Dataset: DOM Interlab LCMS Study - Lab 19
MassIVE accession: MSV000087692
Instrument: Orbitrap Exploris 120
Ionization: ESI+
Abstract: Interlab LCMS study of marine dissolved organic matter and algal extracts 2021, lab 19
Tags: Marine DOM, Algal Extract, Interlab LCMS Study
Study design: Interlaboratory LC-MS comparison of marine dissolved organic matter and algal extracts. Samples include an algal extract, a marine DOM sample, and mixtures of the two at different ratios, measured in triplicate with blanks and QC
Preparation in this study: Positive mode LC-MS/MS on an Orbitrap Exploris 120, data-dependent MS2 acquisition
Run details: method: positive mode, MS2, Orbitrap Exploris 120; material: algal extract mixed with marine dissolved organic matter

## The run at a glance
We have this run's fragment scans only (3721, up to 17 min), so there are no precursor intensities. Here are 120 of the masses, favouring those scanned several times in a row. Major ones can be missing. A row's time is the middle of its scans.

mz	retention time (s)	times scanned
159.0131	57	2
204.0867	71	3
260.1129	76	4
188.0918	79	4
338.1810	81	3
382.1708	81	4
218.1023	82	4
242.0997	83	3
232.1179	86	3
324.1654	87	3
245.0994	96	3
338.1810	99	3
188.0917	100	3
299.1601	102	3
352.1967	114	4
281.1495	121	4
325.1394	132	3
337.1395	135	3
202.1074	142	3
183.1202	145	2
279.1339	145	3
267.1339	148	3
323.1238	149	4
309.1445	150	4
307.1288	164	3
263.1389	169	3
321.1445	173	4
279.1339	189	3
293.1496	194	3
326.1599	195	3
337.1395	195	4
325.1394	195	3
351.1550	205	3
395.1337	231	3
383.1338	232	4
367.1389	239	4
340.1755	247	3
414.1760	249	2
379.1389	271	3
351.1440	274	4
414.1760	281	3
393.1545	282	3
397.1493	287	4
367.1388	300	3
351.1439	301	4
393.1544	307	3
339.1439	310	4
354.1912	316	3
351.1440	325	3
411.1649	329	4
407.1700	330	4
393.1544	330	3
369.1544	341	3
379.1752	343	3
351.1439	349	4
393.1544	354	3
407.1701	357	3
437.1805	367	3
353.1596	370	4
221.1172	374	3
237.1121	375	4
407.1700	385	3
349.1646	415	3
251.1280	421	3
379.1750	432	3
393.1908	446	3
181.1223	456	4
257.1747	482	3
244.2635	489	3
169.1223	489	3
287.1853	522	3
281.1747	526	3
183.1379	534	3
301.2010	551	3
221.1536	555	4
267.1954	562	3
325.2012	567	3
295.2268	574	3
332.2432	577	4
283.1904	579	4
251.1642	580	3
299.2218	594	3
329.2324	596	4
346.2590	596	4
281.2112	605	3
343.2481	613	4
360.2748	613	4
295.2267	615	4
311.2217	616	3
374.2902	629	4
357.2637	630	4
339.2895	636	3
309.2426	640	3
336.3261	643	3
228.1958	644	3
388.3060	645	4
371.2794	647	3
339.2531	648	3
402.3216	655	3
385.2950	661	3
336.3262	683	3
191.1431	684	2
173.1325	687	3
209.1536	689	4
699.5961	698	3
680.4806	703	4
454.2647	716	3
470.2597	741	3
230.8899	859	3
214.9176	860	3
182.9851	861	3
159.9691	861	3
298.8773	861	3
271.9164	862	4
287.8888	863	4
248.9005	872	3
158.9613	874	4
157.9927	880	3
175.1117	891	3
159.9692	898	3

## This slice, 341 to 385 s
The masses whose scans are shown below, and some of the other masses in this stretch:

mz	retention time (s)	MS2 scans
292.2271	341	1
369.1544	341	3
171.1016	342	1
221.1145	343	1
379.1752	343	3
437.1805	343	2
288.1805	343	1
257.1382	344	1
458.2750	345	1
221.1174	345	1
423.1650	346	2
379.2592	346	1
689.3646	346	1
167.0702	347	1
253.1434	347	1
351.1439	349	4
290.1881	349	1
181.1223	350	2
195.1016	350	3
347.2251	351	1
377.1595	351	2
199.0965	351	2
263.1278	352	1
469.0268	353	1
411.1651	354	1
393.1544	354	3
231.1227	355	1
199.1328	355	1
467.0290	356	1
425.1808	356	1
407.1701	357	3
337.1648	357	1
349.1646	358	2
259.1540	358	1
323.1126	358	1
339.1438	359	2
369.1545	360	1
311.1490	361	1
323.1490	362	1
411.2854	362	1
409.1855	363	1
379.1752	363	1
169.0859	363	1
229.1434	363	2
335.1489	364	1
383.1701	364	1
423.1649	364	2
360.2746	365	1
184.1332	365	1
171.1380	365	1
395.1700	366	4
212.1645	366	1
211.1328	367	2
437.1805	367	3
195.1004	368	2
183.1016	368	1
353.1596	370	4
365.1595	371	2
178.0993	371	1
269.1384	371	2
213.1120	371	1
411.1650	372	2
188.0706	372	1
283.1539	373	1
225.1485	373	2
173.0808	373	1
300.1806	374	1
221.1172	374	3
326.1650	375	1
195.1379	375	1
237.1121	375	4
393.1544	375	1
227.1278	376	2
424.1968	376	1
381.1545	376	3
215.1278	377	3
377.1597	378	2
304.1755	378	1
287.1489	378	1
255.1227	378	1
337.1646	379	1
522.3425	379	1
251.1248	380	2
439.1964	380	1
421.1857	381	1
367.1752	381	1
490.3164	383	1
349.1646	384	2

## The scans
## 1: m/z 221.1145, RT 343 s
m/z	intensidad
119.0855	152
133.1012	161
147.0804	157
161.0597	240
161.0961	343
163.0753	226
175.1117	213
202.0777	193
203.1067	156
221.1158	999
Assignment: C11H18NaO3+; most likely C11H18O3 as [M+Na]+. No structure assigned. Estimated probability 0.83.
Peak assignments:
- m/z 119.0855 C9H11+
- m/z 133.1012 C10H13+
- m/z 147.0804 C10H11O+
- m/z 161.0961 C11H13O+
- m/z 221.1158 precursor

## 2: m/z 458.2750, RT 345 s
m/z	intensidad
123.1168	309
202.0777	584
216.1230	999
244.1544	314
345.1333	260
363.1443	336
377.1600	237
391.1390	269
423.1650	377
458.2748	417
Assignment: Ion formula probably C23H40NO8+. This scan alone may not settle the call. Much of the strong signal is not assigned to this ion.

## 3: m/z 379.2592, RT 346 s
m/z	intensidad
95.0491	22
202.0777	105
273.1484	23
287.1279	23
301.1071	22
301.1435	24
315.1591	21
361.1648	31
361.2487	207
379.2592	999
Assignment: Neutral losses: H2O to 361.2487. Candidate ion formulas, none certain: C21H35N2O4+ 0.90. If right, neutral C21H34N2O4, [M+H]+. If C21H35N2O4+: assigned ions: 361.2487 C21H33N2O3+, 95.0491 C6H7O+.

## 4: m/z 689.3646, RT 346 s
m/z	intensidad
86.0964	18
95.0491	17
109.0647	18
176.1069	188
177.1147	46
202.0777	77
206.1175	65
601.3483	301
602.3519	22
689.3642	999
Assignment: Fragments with one fitting formula: 109.0647 C7H9O+, 95.0491 C6H7O+, 86.0964 C5H12N+. Candidate ion formulas, none certain: C36H53N2O11+ 0.25.

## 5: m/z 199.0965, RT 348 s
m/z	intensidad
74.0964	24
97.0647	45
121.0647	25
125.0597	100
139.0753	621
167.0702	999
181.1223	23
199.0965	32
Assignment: C10H15O4+; most likely C10H14O4 as [M+H]+. No structure assigned. Estimated probability 0.89.
Peak assignments:
- m/z 97.0647 C6H9O+
- m/z 125.0597 C7H9O2+
- m/z 139.0753 C8H11O2+
- m/z 167.0702 C9H11O3+
- m/z 199.0965 precursor

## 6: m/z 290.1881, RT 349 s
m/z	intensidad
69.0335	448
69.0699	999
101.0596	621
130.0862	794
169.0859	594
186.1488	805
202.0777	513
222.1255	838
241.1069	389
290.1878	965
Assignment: Neutral losses: C5H8 to 222.1255. Fragments with one fitting formula: 130.0862 C6H12NO2+, 101.0596 C5H9O2+, 69.0699 C5H9+, 69.0335 C4H5O+. Candidate ion formulas, none certain: C14H29NO3P+ 0.19.

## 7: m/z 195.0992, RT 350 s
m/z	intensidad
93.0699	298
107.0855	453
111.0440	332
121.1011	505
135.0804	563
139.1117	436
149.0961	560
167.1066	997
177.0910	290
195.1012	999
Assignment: Fragments with one fitting formula: 139.1117 C9H15O+.

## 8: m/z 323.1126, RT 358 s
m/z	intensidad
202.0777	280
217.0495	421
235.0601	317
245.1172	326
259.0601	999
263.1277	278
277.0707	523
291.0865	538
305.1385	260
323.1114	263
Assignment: C16H19O7+; most likely C16H18O7 as [M+H]+. No structure assigned. Estimated probability 0.83.
Peak assignments:
- m/z 217.0495 C12H9O4+
- m/z 235.0601 C12H11O5+
- m/z 245.1172 C15H17O3+
- m/z 259.0601 C14H11O5+
- m/z 277.0707 C14H13O6+
- m/z 291.0865 C15H15O6+
- m/z 323.1114 precursor

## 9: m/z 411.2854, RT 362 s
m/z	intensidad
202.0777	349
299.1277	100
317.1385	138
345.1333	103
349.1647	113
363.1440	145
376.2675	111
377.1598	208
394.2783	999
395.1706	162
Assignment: No confident match or formula.

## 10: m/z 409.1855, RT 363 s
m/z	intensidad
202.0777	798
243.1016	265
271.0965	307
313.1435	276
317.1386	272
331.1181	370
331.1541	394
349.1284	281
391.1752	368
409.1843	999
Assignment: C21H29O8+; most likely C21H28O8 as [M+H]+. No structure assigned. Estimated probability 0.93.
Peak assignments:
- m/z 243.1016 C15H15O3+
- m/z 313.1435 C19H21O4+
- m/z 317.1386 C18H21O5+
- m/z 331.1181 C18H19O6+
- m/z 331.1541 C19H23O5+
- m/z 349.1284 C18H21O7+
- m/z 391.1752 C21H27O7+
- m/z 409.1843 precursor

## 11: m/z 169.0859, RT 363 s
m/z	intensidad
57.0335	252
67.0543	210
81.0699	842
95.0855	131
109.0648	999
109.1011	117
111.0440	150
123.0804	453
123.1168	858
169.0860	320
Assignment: C9H13O3+; most likely C9H12O3 as [M+H]+. No structure assigned. Estimated probability 0.75.
Peak assignments:
- m/z 57.0335 C3H5O+
- m/z 67.0543 C5H7+
- m/z 81.0699 C6H9+
- m/z 95.0855 C7H11+
- m/z 109.0648 C7H9O+
- m/z 111.0440 C6H7O2+
- m/z 169.0860 precursor

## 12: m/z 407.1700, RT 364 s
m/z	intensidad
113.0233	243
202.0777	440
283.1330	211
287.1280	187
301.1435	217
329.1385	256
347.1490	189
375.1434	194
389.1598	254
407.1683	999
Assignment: C21H27O8+; most likely C21H26O8 as [M+H]+. No structure assigned. Estimated probability 0.85.
Peak assignments:
- m/z 113.0233 C5H5O3+
- m/z 283.1330 C18H19O3+
- m/z 287.1280 C17H19O4+
- m/z 301.1435 C18H21O4+
- m/z 329.1385 C19H21O5+
- m/z 347.1490 C19H23O6+
- m/z 375.1434 C20H23O7+
- m/z 389.1598 C21H25O7+
- m/z 407.1683 precursor

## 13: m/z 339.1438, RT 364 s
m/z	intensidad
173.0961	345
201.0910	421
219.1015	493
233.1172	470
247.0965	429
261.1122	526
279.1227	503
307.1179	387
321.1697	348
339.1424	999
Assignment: C17H23O7+; most likely C17H22O7 as [M+H]+. No structure assigned. Estimated probability 0.95.
Peak assignments:
- m/z 173.0961 C12H13O+
- m/z 201.0910 C13H13O2+
- m/z 219.1015 C13H15O3+
- m/z 233.1172 C14H17O3+
- m/z 247.0965 C14H15O4+
- m/z 261.1122 C15H17O4+
- m/z 279.1227 C15H19O5+
- m/z 307.1179 C16H19O6+
- m/z 339.1424 precursor

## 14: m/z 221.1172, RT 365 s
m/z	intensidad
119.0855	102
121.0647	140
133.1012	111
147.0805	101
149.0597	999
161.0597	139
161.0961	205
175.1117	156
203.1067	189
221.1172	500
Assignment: The ion is C13H17O3+. Estimated probability 1.00.
Peak assignments:
- m/z 119.0855 C9H11+
- m/z 121.0647 C8H9O+
- m/z 133.1012 C10H13+
- m/z 147.0805 C10H11O+
- m/z 149.0597 C9H9O2+
- m/z 161.0597 C10H9O2+
- m/z 161.0961 C11H13O+
- m/z 175.1117 C12H15O+
- m/z 203.1067 C13H15O2+
- m/z 221.1172 precursor

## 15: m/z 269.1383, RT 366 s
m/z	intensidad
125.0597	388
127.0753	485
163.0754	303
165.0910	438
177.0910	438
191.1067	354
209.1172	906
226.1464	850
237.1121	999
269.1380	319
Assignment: C14H21O5+; most likely C14H20O5 as [M+H]+. No structure assigned. Estimated probability 0.83.
Peak assignments:
- m/z 125.0597 C7H9O2+
- m/z 127.0753 C7H11O2+
- m/z 163.0754 C10H11O2+
- m/z 165.0910 C10H13O2+
- m/z 177.0910 C11H13O2+
- m/z 191.1067 C12H15O2+
- m/z 209.1172 C12H17O3+
- m/z 237.1121 C13H17O4+
- m/z 269.1380 precursor
Structure candidates for C14H20O5 [M+H]+, most likely first:
- COC(=O)CC=CCC1C(=O)CCC1CC(=O)OC 12%
- something else 88%

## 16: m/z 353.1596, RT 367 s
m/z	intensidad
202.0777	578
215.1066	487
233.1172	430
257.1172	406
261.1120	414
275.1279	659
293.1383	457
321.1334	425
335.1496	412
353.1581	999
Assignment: C18H25O7+; most likely C18H24O7 as [M+H]+. No structure assigned. Estimated probability 0.94.
Peak assignments:
- m/z 215.1066 C14H15O2+
- m/z 233.1172 C14H17O3+
- m/z 257.1172 C16H17O3+
- m/z 261.1120 C15H17O4+
- m/z 275.1279 C16H19O4+
- m/z 293.1383 C16H21O5+
- m/z 321.1334 C17H21O6+
- m/z 335.1496 C18H23O6+
- m/z 353.1581 precursor

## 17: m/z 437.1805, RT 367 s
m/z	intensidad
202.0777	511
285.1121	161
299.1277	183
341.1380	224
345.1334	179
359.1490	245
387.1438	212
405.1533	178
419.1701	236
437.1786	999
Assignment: The ion is C22H29O9+. Estimated probability 0.99.
Peak assignments:
- m/z 285.1121 C17H17O4+
- m/z 299.1277 C18H19O4+
- m/z 341.1380 C20H21O5+
- m/z 345.1334 C19H21O6+
- m/z 359.1490 C20H23O6+
- m/z 387.1438 C21H23O7+
- m/z 405.1533 C21H25O8+
- m/z 419.1701 C22H27O8+
- m/z 437.1786 precursor

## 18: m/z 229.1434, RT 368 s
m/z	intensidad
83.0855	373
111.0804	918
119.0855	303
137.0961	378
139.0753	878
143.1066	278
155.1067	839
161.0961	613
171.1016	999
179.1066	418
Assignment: C12H21O4+; most likely C12H20O4 as [M+H]+. No structure assigned. Estimated probability 0.90.
Peak assignments:
- m/z 83.0855 C6H11+
- m/z 111.0804 C7H11O+
- m/z 119.0855 C9H11+
- m/z 137.0961 C9H13O+
- m/z 139.0753 C8H11O2+
- m/z 143.1066 C8H15O2+
- m/z 155.1067 C9H15O2+
- m/z 161.0961 C11H13O+
- m/z 171.1016 C9H15O3+
- m/z 179.1066 C11H15O2+

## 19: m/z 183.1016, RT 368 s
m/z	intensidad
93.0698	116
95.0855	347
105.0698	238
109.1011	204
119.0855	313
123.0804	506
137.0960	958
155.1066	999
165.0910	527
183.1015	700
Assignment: The ion is C10H15O3+. Estimated probability 1.00.
Peak assignments:
- m/z 93.0698 C7H9+
- m/z 95.0855 C7H11+
- m/z 105.0698 C8H9+
- m/z 109.1011 C8H13+
- m/z 119.0855 C9H11+
- m/z 137.0960 C9H13O+
- m/z 155.1066 C9H15O2+
- m/z 165.0910 C10H13O2+
- m/z 183.1015 precursor

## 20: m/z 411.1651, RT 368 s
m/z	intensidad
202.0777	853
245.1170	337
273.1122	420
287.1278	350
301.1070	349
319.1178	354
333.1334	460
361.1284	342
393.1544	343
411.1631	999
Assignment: C20H27O9+; most likely C20H26O9 as [M+H]+. No structure assigned. Estimated probability 0.90.
Peak assignments:
- m/z 245.1170 C15H17O3+
- m/z 273.1122 C16H17O4+
- m/z 287.1278 C17H19O4+
- m/z 301.1070 C17H17O5+
- m/z 319.1178 C17H19O6+
- m/z 333.1334 C18H21O6+
- m/z 361.1284 C19H21O7+
- m/z 393.1544 C20H25O8+
- m/z 411.1631 precursor

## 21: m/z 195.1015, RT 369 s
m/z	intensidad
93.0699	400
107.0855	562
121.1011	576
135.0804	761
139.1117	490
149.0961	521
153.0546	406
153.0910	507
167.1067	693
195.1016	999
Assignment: The ion is C11H15O3+. Estimated probability 1.00.
Peak assignments:
- m/z 93.0699 C7H9+
- m/z 107.0855 C8H11+
- m/z 135.0804 C9H11O+
- m/z 139.1117 C9H15O+
- m/z 149.0961 C10H13O+
- m/z 153.0546 C8H9O3+
- m/z 153.0910 C9H13O2+
- m/z 167.1067 C10H15O2+
- m/z 195.1016 precursor

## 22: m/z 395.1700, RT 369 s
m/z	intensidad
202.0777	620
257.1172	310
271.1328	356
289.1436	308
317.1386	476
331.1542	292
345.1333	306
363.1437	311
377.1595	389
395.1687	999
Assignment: C20H27O8+; most likely C20H26O8 as [M+H]+. No structure assigned. Estimated probability 0.96.
Peak assignments:
- m/z 257.1172 C16H17O3+
- m/z 271.1328 C17H19O3+
- m/z 289.1436 C17H21O4+
- m/z 317.1386 C18H21O5+
- m/z 331.1542 C19H23O5+
- m/z 345.1333 C19H21O6+
- m/z 363.1437 C19H23O7+
- m/z 377.1595 C20H25O7+
- m/z 395.1687 precursor

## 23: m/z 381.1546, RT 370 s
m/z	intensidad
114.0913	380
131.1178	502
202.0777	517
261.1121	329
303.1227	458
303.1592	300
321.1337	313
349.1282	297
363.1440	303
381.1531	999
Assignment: C19H25O8+; most likely C19H24O8 as [M+H]+. No structure assigned. Estimated probability 0.92.
Peak assignments:
- m/z 261.1121 C15H17O4+
- m/z 303.1227 C17H19O5+
- m/z 303.1592 C18H23O4+
- m/z 321.1337 C17H21O6+
- m/z 349.1282 C18H21O7+
- m/z 363.1440 C19H23O7+
- m/z 381.1531 precursor

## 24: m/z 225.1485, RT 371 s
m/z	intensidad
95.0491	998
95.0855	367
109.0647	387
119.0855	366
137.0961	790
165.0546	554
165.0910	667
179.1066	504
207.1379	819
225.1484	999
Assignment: C13H21O3+; most likely C13H20O3 as [M+H]+. No structure assigned. Estimated probability 0.95.
Peak assignments:
- m/z 95.0491 C6H7O+
- m/z 95.0855 C7H11+
- m/z 109.0647 C7H9O+
- m/z 119.0855 C9H11+
- m/z 137.0961 C9H13O+
- m/z 165.0910 C10H13O2+
- m/z 179.1066 C11H15O2+
- m/z 207.1379 C13H19O2+
- m/z 225.1484 precursor

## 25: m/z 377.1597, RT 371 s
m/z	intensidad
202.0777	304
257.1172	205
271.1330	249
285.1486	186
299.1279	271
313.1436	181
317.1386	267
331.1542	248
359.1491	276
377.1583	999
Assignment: The ion is C20H25O7+. Estimated probability 1.00.
Peak assignments:
- m/z 257.1172 C16H17O3+
- m/z 271.1330 C17H19O3+
- m/z 285.1486 C18H21O3+
- m/z 299.1279 C18H19O4+
- m/z 313.1436 C19H21O4+
- m/z 317.1386 C18H21O5+
- m/z 331.1542 C19H23O5+
- m/z 359.1491 C20H23O6+
- m/z 377.1583 precursor

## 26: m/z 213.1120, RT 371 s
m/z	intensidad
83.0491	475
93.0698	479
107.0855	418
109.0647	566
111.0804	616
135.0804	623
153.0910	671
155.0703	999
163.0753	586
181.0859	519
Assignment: The ion is C11H17O4+. Estimated probability 1.00.
Peak assignments:
- m/z 83.0491 C5H7O+
- m/z 93.0698 C7H9+
- m/z 107.0855 C8H11+
- m/z 109.0647 C7H9O+
- m/z 111.0804 C7H11O+
- m/z 135.0804 C9H11O+
- m/z 153.0910 C9H13O2+
- m/z 155.0703 C8H11O3+
- m/z 163.0753 C10H11O2+
- m/z 181.0859 C10H13O3+

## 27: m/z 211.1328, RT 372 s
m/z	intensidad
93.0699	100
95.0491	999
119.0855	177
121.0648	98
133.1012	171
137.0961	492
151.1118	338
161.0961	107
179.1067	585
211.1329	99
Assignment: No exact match. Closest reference: Methyl jasmonate, CCC=CCC1C(=O)CCC1CC(=O)OC ([M+H]+ 225.1485), shifted by -14.0157 (-CH2). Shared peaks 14, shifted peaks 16. That gives C12H18O3 ([M+H]+). Most simply one CH2 fewer (demethylated form or lower homolog), position undetermined. The formula is firmer than the structure.
Peak assignments:
- m/z 93.0699 C7H9+
- m/z 95.0491 C6H7O+
- m/z 119.0855 C9H11+
- m/z 133.1012 C10H13+
- m/z 137.0961 C9H13O+
- m/z 151.1118 C10H15O+
- m/z 161.0961 C11H13O+
- m/z 179.1067 C11H15O2+
- m/z 211.1329 precursor

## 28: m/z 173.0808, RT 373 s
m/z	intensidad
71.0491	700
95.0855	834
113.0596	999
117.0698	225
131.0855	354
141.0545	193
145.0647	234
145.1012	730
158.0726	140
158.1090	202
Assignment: C8H13O4+; most likely C8H12O4 as [M+H]+. No structure assigned. Estimated probability 0.80.
Peak assignments:
- m/z 71.0491 C4H7O+
- m/z 95.0855 C7H11+
- m/z 113.0596 C6H9O2+
- m/z 141.0545 C7H9O3+

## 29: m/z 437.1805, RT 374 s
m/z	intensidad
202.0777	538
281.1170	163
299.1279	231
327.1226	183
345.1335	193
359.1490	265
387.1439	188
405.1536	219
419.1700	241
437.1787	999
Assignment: C22H29O9+; most likely C22H28O9 as [M+H]+. No structure assigned. Estimated probability 0.88.
Peak assignments:
- m/z 299.1279 C18H19O4+
- m/z 327.1226 C19H19O5+
- m/z 345.1335 C19H21O6+
- m/z 359.1490 C20H23O6+
- m/z 387.1439 C21H23O7+
- m/z 405.1536 C21H25O8+
- m/z 419.1700 C22H27O8+
- m/z 437.1787 precursor

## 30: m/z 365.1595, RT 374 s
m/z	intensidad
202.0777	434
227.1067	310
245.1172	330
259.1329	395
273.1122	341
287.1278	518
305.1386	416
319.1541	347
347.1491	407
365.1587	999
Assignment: The ion is C19H25O7+. Estimated probability 1.00.
Peak assignments:
- m/z 227.1067 C15H15O2+
- m/z 245.1172 C15H17O3+
- m/z 259.1329 C16H19O3+
- m/z 273.1122 C16H17O4+
- m/z 287.1278 C17H19O4+
- m/z 305.1386 C17H21O5+
- m/z 319.1541 C18H23O5+
- m/z 347.1491 C19H23O6+
- m/z 365.1587 precursor

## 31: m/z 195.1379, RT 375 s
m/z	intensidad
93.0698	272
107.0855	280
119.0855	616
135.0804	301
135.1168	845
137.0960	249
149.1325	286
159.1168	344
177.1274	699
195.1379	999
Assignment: The ion is C12H19O2+. Estimated probability 1.00.
Peak assignments:
- m/z 93.0698 C7H9+
- m/z 107.0855 C8H11+
- m/z 119.0855 C9H11+
- m/z 135.0804 C9H11O+
- m/z 135.1168 C10H15+
- m/z 137.0960 C9H13O+
- m/z 149.1325 C11H17+
- m/z 159.1168 C12H15+
- m/z 177.1274 C12H17O+
- m/z 195.1379 precursor

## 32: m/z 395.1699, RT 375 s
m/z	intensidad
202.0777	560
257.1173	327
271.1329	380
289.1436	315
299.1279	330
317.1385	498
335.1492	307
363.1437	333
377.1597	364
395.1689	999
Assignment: C20H27O8+; most likely C20H26O8 as [M+H]+. No structure assigned. Estimated probability 0.94.
Peak assignments:
- m/z 257.1173 C16H17O3+
- m/z 271.1329 C17H19O3+
- m/z 289.1436 C17H21O4+
- m/z 299.1279 C18H19O4+
- m/z 317.1385 C18H21O5+
- m/z 335.1492 C18H23O6+
- m/z 363.1437 C19H23O7+
- m/z 377.1597 C20H25O7+
- m/z 395.1689 precursor

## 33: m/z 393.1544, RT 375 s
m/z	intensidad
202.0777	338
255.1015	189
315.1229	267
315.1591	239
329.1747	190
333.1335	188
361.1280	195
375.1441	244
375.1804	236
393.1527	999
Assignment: Appears at about the same time as scan 20, and together they fit one molecule, C20H26O9, as [M+H]+ there and [M+H-H2O]+ here. The ion is then C20H25O8+.
Peak assignments:
- m/z 255.1015 C16H15O3+
- m/z 315.1229 C18H19O5+
- m/z 315.1591 C19H23O4+
- m/z 333.1335 C18H21O6+
- m/z 361.1280 C19H21O7+
- m/z 375.1441 C20H23O7+
- m/z 393.1527 precursor

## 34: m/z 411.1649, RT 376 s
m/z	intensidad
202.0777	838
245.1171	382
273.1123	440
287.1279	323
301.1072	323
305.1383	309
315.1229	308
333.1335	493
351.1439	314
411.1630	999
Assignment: C20H27O9+; most likely C20H26O9 as [M+H]+. No structure assigned. Estimated probability 0.88.
Peak assignments:
- m/z 245.1171 C15H17O3+
- m/z 273.1123 C16H17O4+
- m/z 287.1279 C17H19O4+
- m/z 301.1072 C17H17O5+
- m/z 305.1383 C17H21O5+
- m/z 315.1229 C18H19O5+
- m/z 333.1335 C18H21O6+
- m/z 351.1439 C18H23O7+
- m/z 411.1630 precursor

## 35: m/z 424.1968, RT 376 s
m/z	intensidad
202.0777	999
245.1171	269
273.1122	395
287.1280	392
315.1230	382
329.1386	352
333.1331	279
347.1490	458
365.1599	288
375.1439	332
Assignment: C21H30NO8+; most likely C21H26O8 as [M+NH4]+. No structure assigned. Estimated probability 0.81.
Peak assignments:
- m/z 245.1171 C15H17O3+
- m/z 273.1122 C16H17O4+
- m/z 287.1280 C17H19O4+
- m/z 315.1230 C18H19O5+
- m/z 329.1386 C19H21O5+
- m/z 333.1331 C18H21O6+
- m/z 347.1490 C19H23O6+
- m/z 365.1599 C19H25O7+
- m/z 375.1439 C20H23O7+
Structure candidates for C21H26O8 [M+NH4]+, most likely first:
- Ailantinol A, COC(=O)C(C)C1CC(=O)OC2CC3C(C)=CC(=O)C(O)C3(C)C3C(=O)OCC213 29%
- something else 71%

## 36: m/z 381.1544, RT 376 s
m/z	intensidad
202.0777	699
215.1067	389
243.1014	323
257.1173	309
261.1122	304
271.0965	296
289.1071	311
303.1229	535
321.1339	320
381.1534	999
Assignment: C19H25O8+; most likely C19H24O8 as [M+H]+. No structure assigned. Estimated probability 0.87.
Peak assignments:
- m/z 215.1067 C14H15O2+
- m/z 243.1014 C15H15O3+
- m/z 257.1173 C16H17O3+
- m/z 261.1122 C15H17O4+
- m/z 271.0965 C16H15O4+
- m/z 289.1071 C16H17O5+
- m/z 303.1229 C17H19O5+
- m/z 321.1339 C17H21O6+
- m/z 381.1534 precursor

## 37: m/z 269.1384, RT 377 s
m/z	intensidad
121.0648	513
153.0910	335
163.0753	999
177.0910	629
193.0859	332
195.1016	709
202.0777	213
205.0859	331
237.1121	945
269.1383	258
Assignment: The ion is C14H21O5+. Estimated probability 1.00.
Peak assignments:
- m/z 121.0648 C8H9O+
- m/z 153.0910 C9H13O2+
- m/z 163.0753 C10H11O2+
- m/z 177.0910 C11H13O2+
- m/z 193.0859 C11H13O3+
- m/z 195.1016 C11H15O3+
- m/z 205.0859 C12H13O3+
- m/z 237.1121 C13H17O4+
- m/z 269.1383 precursor

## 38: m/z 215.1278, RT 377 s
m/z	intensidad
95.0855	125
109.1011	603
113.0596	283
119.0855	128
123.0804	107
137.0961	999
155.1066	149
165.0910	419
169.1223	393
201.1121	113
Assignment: C11H19O4+; most likely C11H18O4 as [M+H]+. No structure assigned. Estimated probability 0.97.
Peak assignments:
- m/z 95.0855 C7H11+
- m/z 109.1011 C8H13+
- m/z 113.0596 C6H9O2+
- m/z 119.0855 C9H11+
- m/z 137.0961 C9H13O+
- m/z 155.1066 C9H15O2+
- m/z 165.0910 C10H13O2+
- m/z 169.1223 C10H17O2+
- m/z 201.1121 C10H17O4+

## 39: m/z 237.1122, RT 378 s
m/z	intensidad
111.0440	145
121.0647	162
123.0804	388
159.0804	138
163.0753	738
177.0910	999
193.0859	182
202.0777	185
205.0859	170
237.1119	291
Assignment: The ion is C13H17O4+. Estimated probability 1.00.
Peak assignments:
- m/z 111.0440 C6H7O2+
- m/z 121.0647 C8H9O+
- m/z 159.0804 C11H11O+
- m/z 163.0753 C10H11O2+
- m/z 177.0910 C11H13O2+
- m/z 193.0859 C11H13O3+
- m/z 205.0859 C12H13O3+
- m/z 237.1119 precursor

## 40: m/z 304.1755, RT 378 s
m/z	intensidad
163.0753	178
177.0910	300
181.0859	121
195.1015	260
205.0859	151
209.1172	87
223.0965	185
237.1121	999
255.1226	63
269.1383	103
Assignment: C14H26NO6+; most likely C14H22O6 as [M+NH4]+. No structure assigned. Estimated probability 0.98.
Peak assignments:
- m/z 163.0753 C10H11O2+
- m/z 177.0910 C11H13O2+
- m/z 195.1015 C11H15O3+
- m/z 205.0859 C12H13O3+
- m/z 209.1172 C12H17O3+
- m/z 223.0965 C12H15O4+
- m/z 237.1121 C13H17O4+
- m/z 255.1226 C13H19O5+
- m/z 269.1383 C14H21O5+

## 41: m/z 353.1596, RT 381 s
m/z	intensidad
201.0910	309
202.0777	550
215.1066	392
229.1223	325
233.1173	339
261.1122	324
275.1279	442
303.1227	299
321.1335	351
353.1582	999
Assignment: C18H25O7+; most likely C18H24O7 as [M+H]+. No structure assigned. Estimated probability 0.91.
Peak assignments:
- m/z 201.0910 C13H13O2+
- m/z 215.1066 C14H15O2+
- m/z 229.1223 C15H17O2+
- m/z 233.1173 C14H17O3+
- m/z 261.1122 C15H17O4+
- m/z 275.1279 C16H19O4+
- m/z 303.1227 C17H19O5+
- m/z 321.1335 C17H21O6+
- m/z 353.1582 precursor

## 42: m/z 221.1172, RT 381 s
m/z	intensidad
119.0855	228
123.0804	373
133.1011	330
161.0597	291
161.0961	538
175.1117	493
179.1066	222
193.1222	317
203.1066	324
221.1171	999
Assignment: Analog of Eremofortin B (CC(C)=C1CC2(C)C(=CC1=O)C1OC1C(O)C2C); mass difference -28.0313, -C2H4. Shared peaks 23, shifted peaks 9. Formula C13H16O3, [M+H]+. The scaffold is a hypothesis.
Peak assignments:
- m/z 119.0855 C9H11+
- m/z 133.1011 C10H13+
- m/z 161.0597 C10H9O2+
- m/z 161.0961 C11H13O+
- m/z 175.1117 C12H15O+
- m/z 179.1066 C11H15O2+
- m/z 193.1222 C12H17O2+
- m/z 203.1066 C13H15O2+
- m/z 221.1171 precursor

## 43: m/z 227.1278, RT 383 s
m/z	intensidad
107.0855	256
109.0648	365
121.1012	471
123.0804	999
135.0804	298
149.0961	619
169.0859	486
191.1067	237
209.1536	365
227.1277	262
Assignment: C12H19O4+; most likely C12H18O4 as [M+H]+. No structure assigned. Estimated probability 0.83.
Peak assignments:
- m/z 107.0855 C8H11+
- m/z 109.0648 C7H9O+
- m/z 135.0804 C9H11O+
- m/z 149.0961 C10H13O+
- m/z 169.0859 C9H13O3+
- m/z 191.1067 C12H15O2+
- m/z 227.1277 precursor

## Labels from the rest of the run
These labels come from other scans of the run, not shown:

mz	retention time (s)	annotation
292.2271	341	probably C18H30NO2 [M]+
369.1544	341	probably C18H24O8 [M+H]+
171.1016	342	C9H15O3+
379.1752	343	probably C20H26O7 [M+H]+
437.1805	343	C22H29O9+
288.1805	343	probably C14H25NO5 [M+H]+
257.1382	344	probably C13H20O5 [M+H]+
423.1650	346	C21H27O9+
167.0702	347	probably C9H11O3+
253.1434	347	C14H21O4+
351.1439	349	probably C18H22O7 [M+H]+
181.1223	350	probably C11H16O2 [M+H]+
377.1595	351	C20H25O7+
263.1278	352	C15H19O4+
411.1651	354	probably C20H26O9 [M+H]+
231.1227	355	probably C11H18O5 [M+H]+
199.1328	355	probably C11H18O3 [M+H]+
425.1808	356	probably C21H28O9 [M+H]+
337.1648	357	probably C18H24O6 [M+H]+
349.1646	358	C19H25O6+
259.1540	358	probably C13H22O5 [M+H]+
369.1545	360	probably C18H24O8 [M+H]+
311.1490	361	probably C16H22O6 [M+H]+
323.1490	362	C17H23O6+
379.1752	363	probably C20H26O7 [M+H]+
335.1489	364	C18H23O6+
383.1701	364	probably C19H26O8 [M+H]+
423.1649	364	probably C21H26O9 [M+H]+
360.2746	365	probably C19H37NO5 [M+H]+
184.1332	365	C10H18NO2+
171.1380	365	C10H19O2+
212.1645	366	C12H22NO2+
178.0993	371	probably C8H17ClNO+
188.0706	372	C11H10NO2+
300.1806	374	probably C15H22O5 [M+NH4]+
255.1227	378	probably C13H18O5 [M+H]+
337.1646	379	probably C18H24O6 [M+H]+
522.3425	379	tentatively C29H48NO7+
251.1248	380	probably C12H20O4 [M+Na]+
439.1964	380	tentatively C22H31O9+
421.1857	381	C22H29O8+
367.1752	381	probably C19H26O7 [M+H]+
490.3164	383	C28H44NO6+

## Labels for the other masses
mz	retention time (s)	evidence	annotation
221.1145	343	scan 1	probably C11H18O3 [M+Na]+
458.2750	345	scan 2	tentatively C23H40NO8+ (the spectrum may be mixed)
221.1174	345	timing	probably [M+H-2H2O]+ of the molecule that gives 257.1382 (C13H20O5)
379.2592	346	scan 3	unknown
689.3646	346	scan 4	unknown
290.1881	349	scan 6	unknown
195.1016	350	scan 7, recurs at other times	unknown (perhaps background, or a peak's tail)
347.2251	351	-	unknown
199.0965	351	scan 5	probably C10H14O4 [M+H]+
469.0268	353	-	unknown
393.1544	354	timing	probably [M+H-H2O]+ of the molecule that gives 411.1651 (C20H26O9)
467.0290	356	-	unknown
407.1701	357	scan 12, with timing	probably [M+H-H2O]+ of the molecule that gives 425.1808 (C21H28O9)
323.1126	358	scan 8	probably C16H18O7 [M+H]+
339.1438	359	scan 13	probably C17H22O7 [M+H]+
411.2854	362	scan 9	unknown
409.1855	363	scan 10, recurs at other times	probably C21H28O8 [M+H]+ (perhaps background, or a peak's tail)
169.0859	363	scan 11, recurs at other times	probably C9H12O3 [M+H]+ (perhaps background, or a peak's tail)
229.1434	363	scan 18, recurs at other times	probably C12H20O4 [M+H]+ (perhaps background, or a peak's tail)
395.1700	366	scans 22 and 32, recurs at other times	probably C20H26O8 [M+H]+ (perhaps background, or a peak's tail)
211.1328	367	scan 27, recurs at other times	probably C12H18O3 [M+H]+ (perhaps background, or a peak's tail)
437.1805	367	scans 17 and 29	probably C22H28O9 [M+H]+
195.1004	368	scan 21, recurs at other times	C11H15O3+ (perhaps background, or a peak's tail)
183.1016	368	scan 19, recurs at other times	C10H15O3+ (perhaps background, or a peak's tail)
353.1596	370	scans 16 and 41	probably C18H24O7 [M+H]+
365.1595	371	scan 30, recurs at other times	C19H25O7+ (perhaps background, or a peak's tail)
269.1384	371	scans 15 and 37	probably C14H20O5 [M+H]+
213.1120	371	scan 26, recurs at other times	C11H17O4+ (perhaps background, or a peak's tail)
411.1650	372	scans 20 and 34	probably C20H26O9 [M+H]+
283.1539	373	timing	probably [M+H]+ of the molecule that gives 300.1806 (C15H22O5)
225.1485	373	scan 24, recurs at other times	probably C13H20O3 [M+H]+ (perhaps background, or a peak's tail)
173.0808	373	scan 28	probably C8H12O4 [M+H]+
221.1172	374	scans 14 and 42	probably C13H16O3 [M+H]+
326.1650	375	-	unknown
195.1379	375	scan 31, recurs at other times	C12H19O2+ (perhaps background, or a peak's tail)
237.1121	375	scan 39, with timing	probably [M+H-H2O]+ of the molecule that gives 255.1227 (C13H18O5)
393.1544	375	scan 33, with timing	probably [M+H-H2O]+ of the molecule that gives 411.1650 (C20H26O9)
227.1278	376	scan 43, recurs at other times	probably C12H18O4 [M+H]+ (perhaps background, or a peak's tail)
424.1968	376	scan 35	probably C21H26O8 [M+NH4]+
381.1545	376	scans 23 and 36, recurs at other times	probably C19H24O8 [M+H]+ (perhaps background, or a peak's tail)
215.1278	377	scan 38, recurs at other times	probably C11H18O4 [M+H]+ (perhaps background, or a peak's tail)
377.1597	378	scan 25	C20H25O7+
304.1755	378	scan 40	probably C14H22O6 [M+NH4]+
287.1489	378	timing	probably [M+H]+ of the molecule that gives 304.1755 (C14H22O6)
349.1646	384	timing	probably [M+H-H2O]+ of the molecule that gives 367.1752 (C19H26O7)

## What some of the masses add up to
- At 344 s, 2 masses probably come from one molecule, C13H20O5: 257.1382 [M+H]+ and 221.1174 [M+H-2H2O]+.
- At 354 s, 2 masses probably come from one molecule, C20H26O9: 411.1651 [M+H]+ and 393.1544 [M+H-H2O]+.
- At 356 s, 2 masses probably come from one molecule, C21H28O9: 425.1808 [M+H]+ and 407.1701 [M+H-H2O]+.
- At 372 s, 2 masses probably come from one molecule, C20H26O9: 411.1650 [M+H]+ and 393.1544 [M+H-H2O]+.
- At 374 s, 2 masses probably come from one molecule, C15H22O5: 300.1806 [M+NH4]+ and 283.1539 [M+H]+.
- At 378 s, 2 masses probably come from one molecule, C14H22O6: 304.1755 [M+NH4]+ and 287.1489 [M+H]+.
- At 378 s, 2 masses probably come from one molecule, C13H18O5: 255.1227 [M+H]+ and 237.1121 [M+H-H2O]+.
- At 381 s, 2 masses probably come from one molecule, C19H26O7: 367.1752 [M+H]+ and 349.1646 [M+H-H2O]+.